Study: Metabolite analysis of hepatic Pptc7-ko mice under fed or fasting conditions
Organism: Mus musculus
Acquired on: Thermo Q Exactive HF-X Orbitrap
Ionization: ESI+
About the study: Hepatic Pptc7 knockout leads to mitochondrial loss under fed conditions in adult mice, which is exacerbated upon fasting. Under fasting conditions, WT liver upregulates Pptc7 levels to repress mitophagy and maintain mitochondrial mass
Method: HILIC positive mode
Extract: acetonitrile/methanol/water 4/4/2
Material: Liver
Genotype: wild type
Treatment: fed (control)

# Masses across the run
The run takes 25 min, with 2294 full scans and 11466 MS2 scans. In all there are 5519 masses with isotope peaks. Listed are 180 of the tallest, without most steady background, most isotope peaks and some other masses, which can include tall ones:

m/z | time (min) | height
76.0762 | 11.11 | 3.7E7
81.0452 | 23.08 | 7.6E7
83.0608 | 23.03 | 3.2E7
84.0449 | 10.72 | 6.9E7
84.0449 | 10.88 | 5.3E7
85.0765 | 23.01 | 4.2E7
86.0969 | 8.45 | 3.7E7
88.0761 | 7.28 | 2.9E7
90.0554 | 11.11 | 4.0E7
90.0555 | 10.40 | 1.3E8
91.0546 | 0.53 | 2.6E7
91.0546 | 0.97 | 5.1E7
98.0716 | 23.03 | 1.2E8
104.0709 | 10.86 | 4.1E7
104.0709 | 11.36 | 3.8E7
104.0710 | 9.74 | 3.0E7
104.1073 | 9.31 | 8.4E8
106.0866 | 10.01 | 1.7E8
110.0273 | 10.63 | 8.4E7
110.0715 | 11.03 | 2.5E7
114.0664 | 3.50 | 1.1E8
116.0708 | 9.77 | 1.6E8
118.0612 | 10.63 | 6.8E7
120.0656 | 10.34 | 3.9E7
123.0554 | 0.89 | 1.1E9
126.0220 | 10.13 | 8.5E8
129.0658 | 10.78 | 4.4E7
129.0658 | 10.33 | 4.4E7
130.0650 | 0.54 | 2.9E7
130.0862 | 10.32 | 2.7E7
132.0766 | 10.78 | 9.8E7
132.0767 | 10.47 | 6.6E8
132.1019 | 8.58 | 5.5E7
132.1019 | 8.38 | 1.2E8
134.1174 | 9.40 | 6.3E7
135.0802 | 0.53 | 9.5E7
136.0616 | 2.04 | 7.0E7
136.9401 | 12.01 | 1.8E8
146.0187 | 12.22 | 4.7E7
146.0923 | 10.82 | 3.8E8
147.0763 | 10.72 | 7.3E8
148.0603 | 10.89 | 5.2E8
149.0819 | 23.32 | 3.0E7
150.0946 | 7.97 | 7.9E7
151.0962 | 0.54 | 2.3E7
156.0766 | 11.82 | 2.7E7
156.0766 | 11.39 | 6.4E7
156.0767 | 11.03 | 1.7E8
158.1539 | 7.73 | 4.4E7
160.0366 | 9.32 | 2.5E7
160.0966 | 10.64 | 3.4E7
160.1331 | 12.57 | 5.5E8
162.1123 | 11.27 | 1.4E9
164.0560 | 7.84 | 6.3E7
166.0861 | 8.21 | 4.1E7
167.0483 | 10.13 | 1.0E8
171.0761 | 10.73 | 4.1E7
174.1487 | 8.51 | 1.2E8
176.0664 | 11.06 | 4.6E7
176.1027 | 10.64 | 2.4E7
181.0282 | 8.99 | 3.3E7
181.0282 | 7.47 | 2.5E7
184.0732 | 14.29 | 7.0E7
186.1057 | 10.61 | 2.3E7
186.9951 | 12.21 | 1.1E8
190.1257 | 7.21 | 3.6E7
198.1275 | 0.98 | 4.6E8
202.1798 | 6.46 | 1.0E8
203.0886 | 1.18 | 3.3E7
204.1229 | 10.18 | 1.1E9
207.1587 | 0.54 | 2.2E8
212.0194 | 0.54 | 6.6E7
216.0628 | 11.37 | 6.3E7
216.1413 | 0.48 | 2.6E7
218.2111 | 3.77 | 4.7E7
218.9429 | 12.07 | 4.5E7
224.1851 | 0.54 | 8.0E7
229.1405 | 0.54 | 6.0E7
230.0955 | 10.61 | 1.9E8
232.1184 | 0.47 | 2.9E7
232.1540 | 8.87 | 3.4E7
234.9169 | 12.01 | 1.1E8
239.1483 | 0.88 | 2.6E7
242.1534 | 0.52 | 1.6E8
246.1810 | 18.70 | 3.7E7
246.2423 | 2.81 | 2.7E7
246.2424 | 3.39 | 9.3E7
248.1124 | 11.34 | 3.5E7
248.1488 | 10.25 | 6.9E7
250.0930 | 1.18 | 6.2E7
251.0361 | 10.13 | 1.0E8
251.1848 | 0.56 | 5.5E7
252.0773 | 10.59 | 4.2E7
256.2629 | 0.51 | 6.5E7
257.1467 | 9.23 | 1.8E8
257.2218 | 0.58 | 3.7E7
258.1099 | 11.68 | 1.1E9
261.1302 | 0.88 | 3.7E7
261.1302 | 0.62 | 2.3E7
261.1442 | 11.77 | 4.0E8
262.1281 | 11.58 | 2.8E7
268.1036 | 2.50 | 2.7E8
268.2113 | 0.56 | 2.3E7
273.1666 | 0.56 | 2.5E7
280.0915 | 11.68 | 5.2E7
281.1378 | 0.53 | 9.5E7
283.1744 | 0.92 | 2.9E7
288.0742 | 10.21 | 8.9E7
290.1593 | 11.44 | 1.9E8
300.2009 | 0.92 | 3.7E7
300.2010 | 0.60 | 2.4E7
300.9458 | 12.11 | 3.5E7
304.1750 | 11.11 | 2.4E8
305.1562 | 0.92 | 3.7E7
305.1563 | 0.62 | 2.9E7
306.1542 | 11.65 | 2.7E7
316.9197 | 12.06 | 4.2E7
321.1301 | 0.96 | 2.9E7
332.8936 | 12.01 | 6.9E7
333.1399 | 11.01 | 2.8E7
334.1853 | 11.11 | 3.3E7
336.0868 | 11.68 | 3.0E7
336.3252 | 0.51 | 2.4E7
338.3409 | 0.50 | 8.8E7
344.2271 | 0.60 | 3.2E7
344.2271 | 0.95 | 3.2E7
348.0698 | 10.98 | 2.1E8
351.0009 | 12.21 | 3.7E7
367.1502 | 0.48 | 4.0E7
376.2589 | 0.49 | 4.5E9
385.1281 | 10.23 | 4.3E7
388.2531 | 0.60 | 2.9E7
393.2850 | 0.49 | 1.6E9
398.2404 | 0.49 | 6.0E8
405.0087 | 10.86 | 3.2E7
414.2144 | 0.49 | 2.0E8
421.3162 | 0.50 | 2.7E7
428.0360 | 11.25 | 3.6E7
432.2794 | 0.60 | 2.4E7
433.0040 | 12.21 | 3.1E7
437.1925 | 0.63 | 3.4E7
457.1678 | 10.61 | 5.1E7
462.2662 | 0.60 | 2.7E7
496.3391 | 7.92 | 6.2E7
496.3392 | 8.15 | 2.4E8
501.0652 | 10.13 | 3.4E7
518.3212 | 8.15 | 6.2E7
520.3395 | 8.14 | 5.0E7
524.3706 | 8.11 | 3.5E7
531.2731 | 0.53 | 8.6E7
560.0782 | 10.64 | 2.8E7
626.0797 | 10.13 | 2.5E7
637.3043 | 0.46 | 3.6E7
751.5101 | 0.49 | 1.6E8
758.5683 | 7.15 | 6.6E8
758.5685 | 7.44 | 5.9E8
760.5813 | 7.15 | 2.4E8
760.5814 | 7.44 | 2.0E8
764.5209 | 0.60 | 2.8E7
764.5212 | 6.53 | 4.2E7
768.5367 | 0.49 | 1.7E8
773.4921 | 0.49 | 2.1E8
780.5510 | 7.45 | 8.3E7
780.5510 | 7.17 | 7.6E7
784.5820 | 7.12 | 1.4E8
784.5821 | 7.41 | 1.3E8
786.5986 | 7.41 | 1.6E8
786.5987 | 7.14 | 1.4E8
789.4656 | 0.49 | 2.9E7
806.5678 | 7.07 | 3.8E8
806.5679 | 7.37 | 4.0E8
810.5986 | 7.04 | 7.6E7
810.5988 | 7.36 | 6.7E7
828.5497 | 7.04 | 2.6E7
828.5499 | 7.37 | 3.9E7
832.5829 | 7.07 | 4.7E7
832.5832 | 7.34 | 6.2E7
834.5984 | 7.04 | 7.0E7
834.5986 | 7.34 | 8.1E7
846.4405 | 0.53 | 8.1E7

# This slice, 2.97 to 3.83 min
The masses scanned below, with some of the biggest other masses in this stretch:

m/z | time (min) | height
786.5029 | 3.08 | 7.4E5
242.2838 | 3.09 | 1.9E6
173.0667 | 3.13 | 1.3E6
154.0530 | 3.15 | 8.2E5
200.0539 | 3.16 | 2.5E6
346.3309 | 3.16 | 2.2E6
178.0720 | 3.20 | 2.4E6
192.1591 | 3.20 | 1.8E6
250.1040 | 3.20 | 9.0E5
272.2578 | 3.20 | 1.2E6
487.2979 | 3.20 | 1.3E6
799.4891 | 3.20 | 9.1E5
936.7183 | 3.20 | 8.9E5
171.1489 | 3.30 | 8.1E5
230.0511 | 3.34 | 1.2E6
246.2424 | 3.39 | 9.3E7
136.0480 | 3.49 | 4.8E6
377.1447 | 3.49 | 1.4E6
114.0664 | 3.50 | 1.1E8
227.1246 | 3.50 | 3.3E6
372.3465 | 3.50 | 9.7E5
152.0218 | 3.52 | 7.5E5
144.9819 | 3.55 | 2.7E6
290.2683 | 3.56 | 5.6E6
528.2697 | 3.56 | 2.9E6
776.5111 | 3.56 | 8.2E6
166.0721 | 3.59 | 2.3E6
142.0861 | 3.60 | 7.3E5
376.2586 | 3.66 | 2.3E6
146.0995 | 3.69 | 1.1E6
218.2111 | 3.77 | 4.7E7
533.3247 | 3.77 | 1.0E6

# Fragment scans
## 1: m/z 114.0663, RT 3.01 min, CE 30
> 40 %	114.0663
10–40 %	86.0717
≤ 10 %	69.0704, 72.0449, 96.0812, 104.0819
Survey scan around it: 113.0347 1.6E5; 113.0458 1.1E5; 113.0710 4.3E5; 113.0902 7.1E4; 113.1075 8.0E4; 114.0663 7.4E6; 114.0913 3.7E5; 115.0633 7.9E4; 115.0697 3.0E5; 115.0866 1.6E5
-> Neutral losses: CO to 86.0717. Assigned ions: 86.0717 C3H8N3+, 72.0449 C3H6NO+. Tentatively Creatinine, CN1CC(=O)NC1=N or a related isomer (C4H7N3O, [M+H]+). Likely class: Carboxylic acids and derivatives.
Ranked candidates: Creatinine, CN1CC(=O)NC1=N as [M+H]+ (0.27); Creatine, CN(CC(=O)O)C(=N)N as [M+H-H2O]+ (0.07); not listed (0.66)

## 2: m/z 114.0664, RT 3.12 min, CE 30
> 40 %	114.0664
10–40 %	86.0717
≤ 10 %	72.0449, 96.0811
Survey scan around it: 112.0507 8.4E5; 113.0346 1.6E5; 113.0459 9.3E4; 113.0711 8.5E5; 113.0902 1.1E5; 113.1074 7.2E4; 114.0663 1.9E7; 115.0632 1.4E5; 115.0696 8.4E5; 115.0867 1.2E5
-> Neutral losses: CO to 86.0717. Fragments: 86.0717 C3H8N3+, 72.0449 C3H6NO+. Likely formula C4H7N3O ([M+H]+, ion C4H8N3O+).
Ranked candidates for C4H7N3O [M+H]+: Creatinine, CN1CC(=O)NC1=N (0.27); not listed (0.73)

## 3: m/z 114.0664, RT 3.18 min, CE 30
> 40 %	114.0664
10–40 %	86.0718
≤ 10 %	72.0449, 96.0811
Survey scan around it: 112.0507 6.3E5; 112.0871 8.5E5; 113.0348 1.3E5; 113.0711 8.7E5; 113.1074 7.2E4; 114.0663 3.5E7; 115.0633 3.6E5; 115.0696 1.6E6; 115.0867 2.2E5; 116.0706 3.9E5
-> Neutral losses: CO to 86.0718. Fragment formulas: 86.0718 C3H8N3+, 72.0449 C3H6NO+. Likely formula C4H7N3O ([M+H]+, ion C4H8N3O+).
Ranked candidates for C4H7N3O [M+H]+: Creatinine, CN1CC(=O)NC1=N (0.27); not listed (0.73)

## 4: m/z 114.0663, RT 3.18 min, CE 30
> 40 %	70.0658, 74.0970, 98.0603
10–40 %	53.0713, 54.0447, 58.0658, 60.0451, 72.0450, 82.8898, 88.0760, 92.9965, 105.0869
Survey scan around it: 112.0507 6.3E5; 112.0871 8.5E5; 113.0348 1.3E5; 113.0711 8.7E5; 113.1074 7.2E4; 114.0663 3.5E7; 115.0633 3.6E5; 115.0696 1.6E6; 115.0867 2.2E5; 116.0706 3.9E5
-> Fragments: 72.0450 C3H6NO+, 60.0451 C2H6NO+, 58.0658 C3H8N+. Tentative composition C4H8N3O+. Much of the strong signal is not assigned to this ion.

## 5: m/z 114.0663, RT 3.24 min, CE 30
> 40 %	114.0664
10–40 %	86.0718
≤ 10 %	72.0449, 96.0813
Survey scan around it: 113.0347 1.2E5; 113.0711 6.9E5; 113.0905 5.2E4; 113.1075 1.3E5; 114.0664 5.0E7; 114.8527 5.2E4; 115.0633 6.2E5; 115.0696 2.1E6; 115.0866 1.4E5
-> Neutral losses: CO to 86.0718. Assigned product ions: 86.0718 C3H8N3+, 72.0449 C3H6NO+. Likely formula C4H7N3O ([M+H]+, ion C4H8N3O+).
Ranked candidates for C4H7N3O [M+H]+: Creatinine, CN1CC(=O)NC1=N (0.27); not listed (0.73)

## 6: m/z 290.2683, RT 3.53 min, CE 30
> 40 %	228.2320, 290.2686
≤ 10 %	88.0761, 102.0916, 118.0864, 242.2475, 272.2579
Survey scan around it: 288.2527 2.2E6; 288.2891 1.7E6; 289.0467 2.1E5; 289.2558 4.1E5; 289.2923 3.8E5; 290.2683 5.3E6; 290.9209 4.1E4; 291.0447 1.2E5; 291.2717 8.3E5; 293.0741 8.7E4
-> Fragment formulas: 272.2579 C16H34NO2+, 228.2320 C14H30NO+, 88.0761 C4H10NO+. Likely formula C16H35NO3 ([M+H]+, ion C16H36NO3+).
Ranked candidates for C16H35NO3 [M+H]+: N,N-bis(2-hydroxyethyl)dodecan-1-amine oxide, CCCCCCCCCCCC[N+]([O-])(CCO)CCO (0.23); 2-[decyl-[2-(2-hydroxyethoxy)ethyl]amino]ethanol, CCCCCCCCCCN(CCO)CCOCCO (0.21); 1-[bis(2-hydroxyethyl)amino]dodecan-2-ol, CCCCCCCCCCC(O)CN(CCO)CCO (0.05); not listed (0.51)

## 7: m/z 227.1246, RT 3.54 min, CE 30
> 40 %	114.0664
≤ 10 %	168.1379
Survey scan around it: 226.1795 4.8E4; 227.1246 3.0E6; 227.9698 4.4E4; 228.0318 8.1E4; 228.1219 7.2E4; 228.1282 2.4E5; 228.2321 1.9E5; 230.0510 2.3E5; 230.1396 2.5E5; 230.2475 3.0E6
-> This mass peaks at the same time as that of scan 1, and together they fit one molecule, C4H7N3O, as [M+H]+ there and [2M+H]+ here. So this ion is probably C8H15N6O2+.

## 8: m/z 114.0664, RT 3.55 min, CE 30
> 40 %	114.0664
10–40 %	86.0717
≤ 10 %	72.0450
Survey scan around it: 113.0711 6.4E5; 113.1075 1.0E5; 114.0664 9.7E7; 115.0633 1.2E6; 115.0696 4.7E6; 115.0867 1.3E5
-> Composition C4H8N3O+; not identified further. May be an in-source fragment.

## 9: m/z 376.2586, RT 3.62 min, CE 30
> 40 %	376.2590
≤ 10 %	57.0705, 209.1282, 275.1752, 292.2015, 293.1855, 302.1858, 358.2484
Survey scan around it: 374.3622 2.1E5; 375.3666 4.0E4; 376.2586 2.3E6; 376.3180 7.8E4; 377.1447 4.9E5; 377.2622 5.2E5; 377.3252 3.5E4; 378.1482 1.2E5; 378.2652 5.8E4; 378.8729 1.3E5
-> Neutral losses: H2O to 358.2484. Fragments: 302.1858 C17H24N3O2+, 293.1855 C16H25N2O3+. [M+H]+ of C21H33N3O3, probably CC(C)(C)C(=O)Nc1cc(NC(=O)C(C)(C)C)cc(NC(=O)C(C)(C)C)c1. Likely class: Benzene and substituted derivatives.
Ranked candidates for C21H33N3O3 [M+H]+: CC(C)(C)C(=O)Nc1cc(NC(=O)C(C)(C)C)cc(NC(=O)C(C)(C)C)c1 (0.76); not listed (0.24)

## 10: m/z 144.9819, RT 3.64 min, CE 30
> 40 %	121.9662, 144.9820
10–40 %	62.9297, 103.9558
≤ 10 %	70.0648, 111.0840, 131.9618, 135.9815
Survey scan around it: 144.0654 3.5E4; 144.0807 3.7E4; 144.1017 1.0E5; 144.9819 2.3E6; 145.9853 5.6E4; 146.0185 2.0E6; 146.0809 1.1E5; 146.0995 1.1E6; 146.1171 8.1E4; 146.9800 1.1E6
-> Reads as inorganic or metal-containing ion.

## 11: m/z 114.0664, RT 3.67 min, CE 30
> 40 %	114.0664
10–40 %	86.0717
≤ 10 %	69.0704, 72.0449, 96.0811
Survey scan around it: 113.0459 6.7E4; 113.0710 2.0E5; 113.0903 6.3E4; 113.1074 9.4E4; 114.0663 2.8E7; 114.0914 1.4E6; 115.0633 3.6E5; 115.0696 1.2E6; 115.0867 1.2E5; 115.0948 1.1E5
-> Neutral losses: CO to 86.0717. Likely formula C4H7N3O ([M+H]+, ion C4H8N3O+).
Ranked candidates for C4H7N3O [M+H]+: Creatinine, Cn1cc(O)nc1N (0.24); not listed (0.76)

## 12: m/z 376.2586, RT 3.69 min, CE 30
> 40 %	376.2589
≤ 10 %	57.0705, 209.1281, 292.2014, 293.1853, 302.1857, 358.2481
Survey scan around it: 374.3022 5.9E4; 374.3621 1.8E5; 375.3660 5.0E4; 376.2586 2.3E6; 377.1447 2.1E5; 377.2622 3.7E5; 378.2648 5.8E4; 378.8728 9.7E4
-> Neutral losses: H2O to 358.2481. Fragments: 302.1857 C17H24N3O2+, 293.1853 C16H25N2O3+. [M+H]+ of C21H33N3O3, probably CC(C)(C)C(=O)Nc1cc(NC(=O)C(C)(C)C)cc(NC(=O)C(C)(C)C)c1. Likely class: Benzene and substituted derivatives.
Ranked candidates for C21H33N3O3 [M+H]+: CC(C)(C)C(=O)Nc1cc(NC(=O)C(C)(C)C)cc(NC(=O)C(C)(C)C)c1 (0.76); not listed (0.24)

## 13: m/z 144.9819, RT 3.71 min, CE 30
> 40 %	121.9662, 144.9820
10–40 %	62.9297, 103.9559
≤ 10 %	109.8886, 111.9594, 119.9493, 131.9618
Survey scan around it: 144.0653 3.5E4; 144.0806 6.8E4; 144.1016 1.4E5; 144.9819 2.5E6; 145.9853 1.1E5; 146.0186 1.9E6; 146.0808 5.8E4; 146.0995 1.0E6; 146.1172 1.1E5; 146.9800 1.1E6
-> Reads as inorganic or metal-containing ion.

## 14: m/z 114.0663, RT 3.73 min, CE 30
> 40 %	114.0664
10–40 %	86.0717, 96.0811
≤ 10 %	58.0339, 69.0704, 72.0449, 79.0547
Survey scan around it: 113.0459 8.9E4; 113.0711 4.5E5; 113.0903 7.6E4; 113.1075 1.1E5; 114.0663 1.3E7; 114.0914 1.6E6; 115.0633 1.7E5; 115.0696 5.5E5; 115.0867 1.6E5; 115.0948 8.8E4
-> Neutral losses: CO to 86.0717. Assigned ions: 86.0717 C3H8N3+, 72.0449 C3H6NO+. [M+H]+ of C4H7N3O, probably Creatinine, CN1CC(=O)NC1=N.
Ranked candidates: Creatinine, CN1CC(=O)NC1=N as [M+H]+ (0.76); Creatine, CN(CC(=O)O)C(=N)N as [M+H-H2O]+ (0.05); not listed (0.19)

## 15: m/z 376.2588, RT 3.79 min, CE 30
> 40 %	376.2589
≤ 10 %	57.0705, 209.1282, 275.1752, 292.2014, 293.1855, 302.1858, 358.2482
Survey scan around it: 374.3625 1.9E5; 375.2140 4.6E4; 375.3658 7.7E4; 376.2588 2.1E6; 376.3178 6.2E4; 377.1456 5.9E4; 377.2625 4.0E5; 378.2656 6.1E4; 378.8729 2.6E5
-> Neutral losses: H2O to 358.2482. Assigned product ions: 302.1858 C17H24N3O2+, 293.1855 C16H25N2O3+. [M+H]+ of C21H33N3O3, probably CC(C)(C)C(=O)Nc1cc(NC(=O)C(C)(C)C)cc(NC(=O)C(C)(C)C)c1. Likely class: Benzene and substituted derivatives.
Ranked candidates for C21H33N3O3 [M+H]+: CC(C)(C)C(=O)Nc1cc(NC(=O)C(C)(C)C)cc(NC(=O)C(C)(C)C)c1 (0.76); not listed (0.24)

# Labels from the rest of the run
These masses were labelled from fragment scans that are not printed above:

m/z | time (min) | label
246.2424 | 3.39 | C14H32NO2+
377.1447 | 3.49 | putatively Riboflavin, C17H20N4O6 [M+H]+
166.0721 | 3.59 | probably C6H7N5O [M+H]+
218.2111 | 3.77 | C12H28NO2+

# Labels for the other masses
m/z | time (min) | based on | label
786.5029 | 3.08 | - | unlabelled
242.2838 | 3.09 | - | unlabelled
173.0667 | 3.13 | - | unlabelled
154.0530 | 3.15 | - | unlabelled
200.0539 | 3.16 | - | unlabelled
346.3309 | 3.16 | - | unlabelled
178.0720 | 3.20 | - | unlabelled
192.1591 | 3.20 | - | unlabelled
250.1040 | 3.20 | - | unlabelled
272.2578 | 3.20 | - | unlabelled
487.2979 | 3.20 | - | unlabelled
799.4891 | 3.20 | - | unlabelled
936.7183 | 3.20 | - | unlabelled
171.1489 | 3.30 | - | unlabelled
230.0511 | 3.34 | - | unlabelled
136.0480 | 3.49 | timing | probably [M+Na]+ of the molecule that gives 114.0664 (likely Creatinine)
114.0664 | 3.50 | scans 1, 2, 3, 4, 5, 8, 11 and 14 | likely Creatinine, C4H7N3O [M+H]+
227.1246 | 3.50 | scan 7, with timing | probably [2M+H]+ of the molecule that gives 114.0664 (likely Creatinine)
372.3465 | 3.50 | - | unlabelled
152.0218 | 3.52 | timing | probably [M+K]+ of the molecule that gives 114.0664 (likely Creatinine)
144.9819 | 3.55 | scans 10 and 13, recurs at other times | probably an inorganic or metal-containing ion (perhaps background, or a peak's tail)
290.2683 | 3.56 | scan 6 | probably C16H35NO3 [M+H]+
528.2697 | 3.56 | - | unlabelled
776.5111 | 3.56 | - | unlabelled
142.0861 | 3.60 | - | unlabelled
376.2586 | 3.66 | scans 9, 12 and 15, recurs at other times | likely CC(C)(C)C(=O)Nc1cc(NC(=O)C(C)(C)C)cc(NC(=O)C(C)(C)C)c1, C21H33N3O3 [M+H]+, usually a lab contaminant (perhaps background, or a peak's tail)
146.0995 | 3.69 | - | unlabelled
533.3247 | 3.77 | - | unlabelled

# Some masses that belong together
- At 3.50 min, 4 masses probably come from one molecule, likely Creatinine (C4H7N3O): 114.0664 [M+H]+, 136.0480 [M+Na]+, 152.0218 [M+K]+ and 227.1246 [2M+H]+.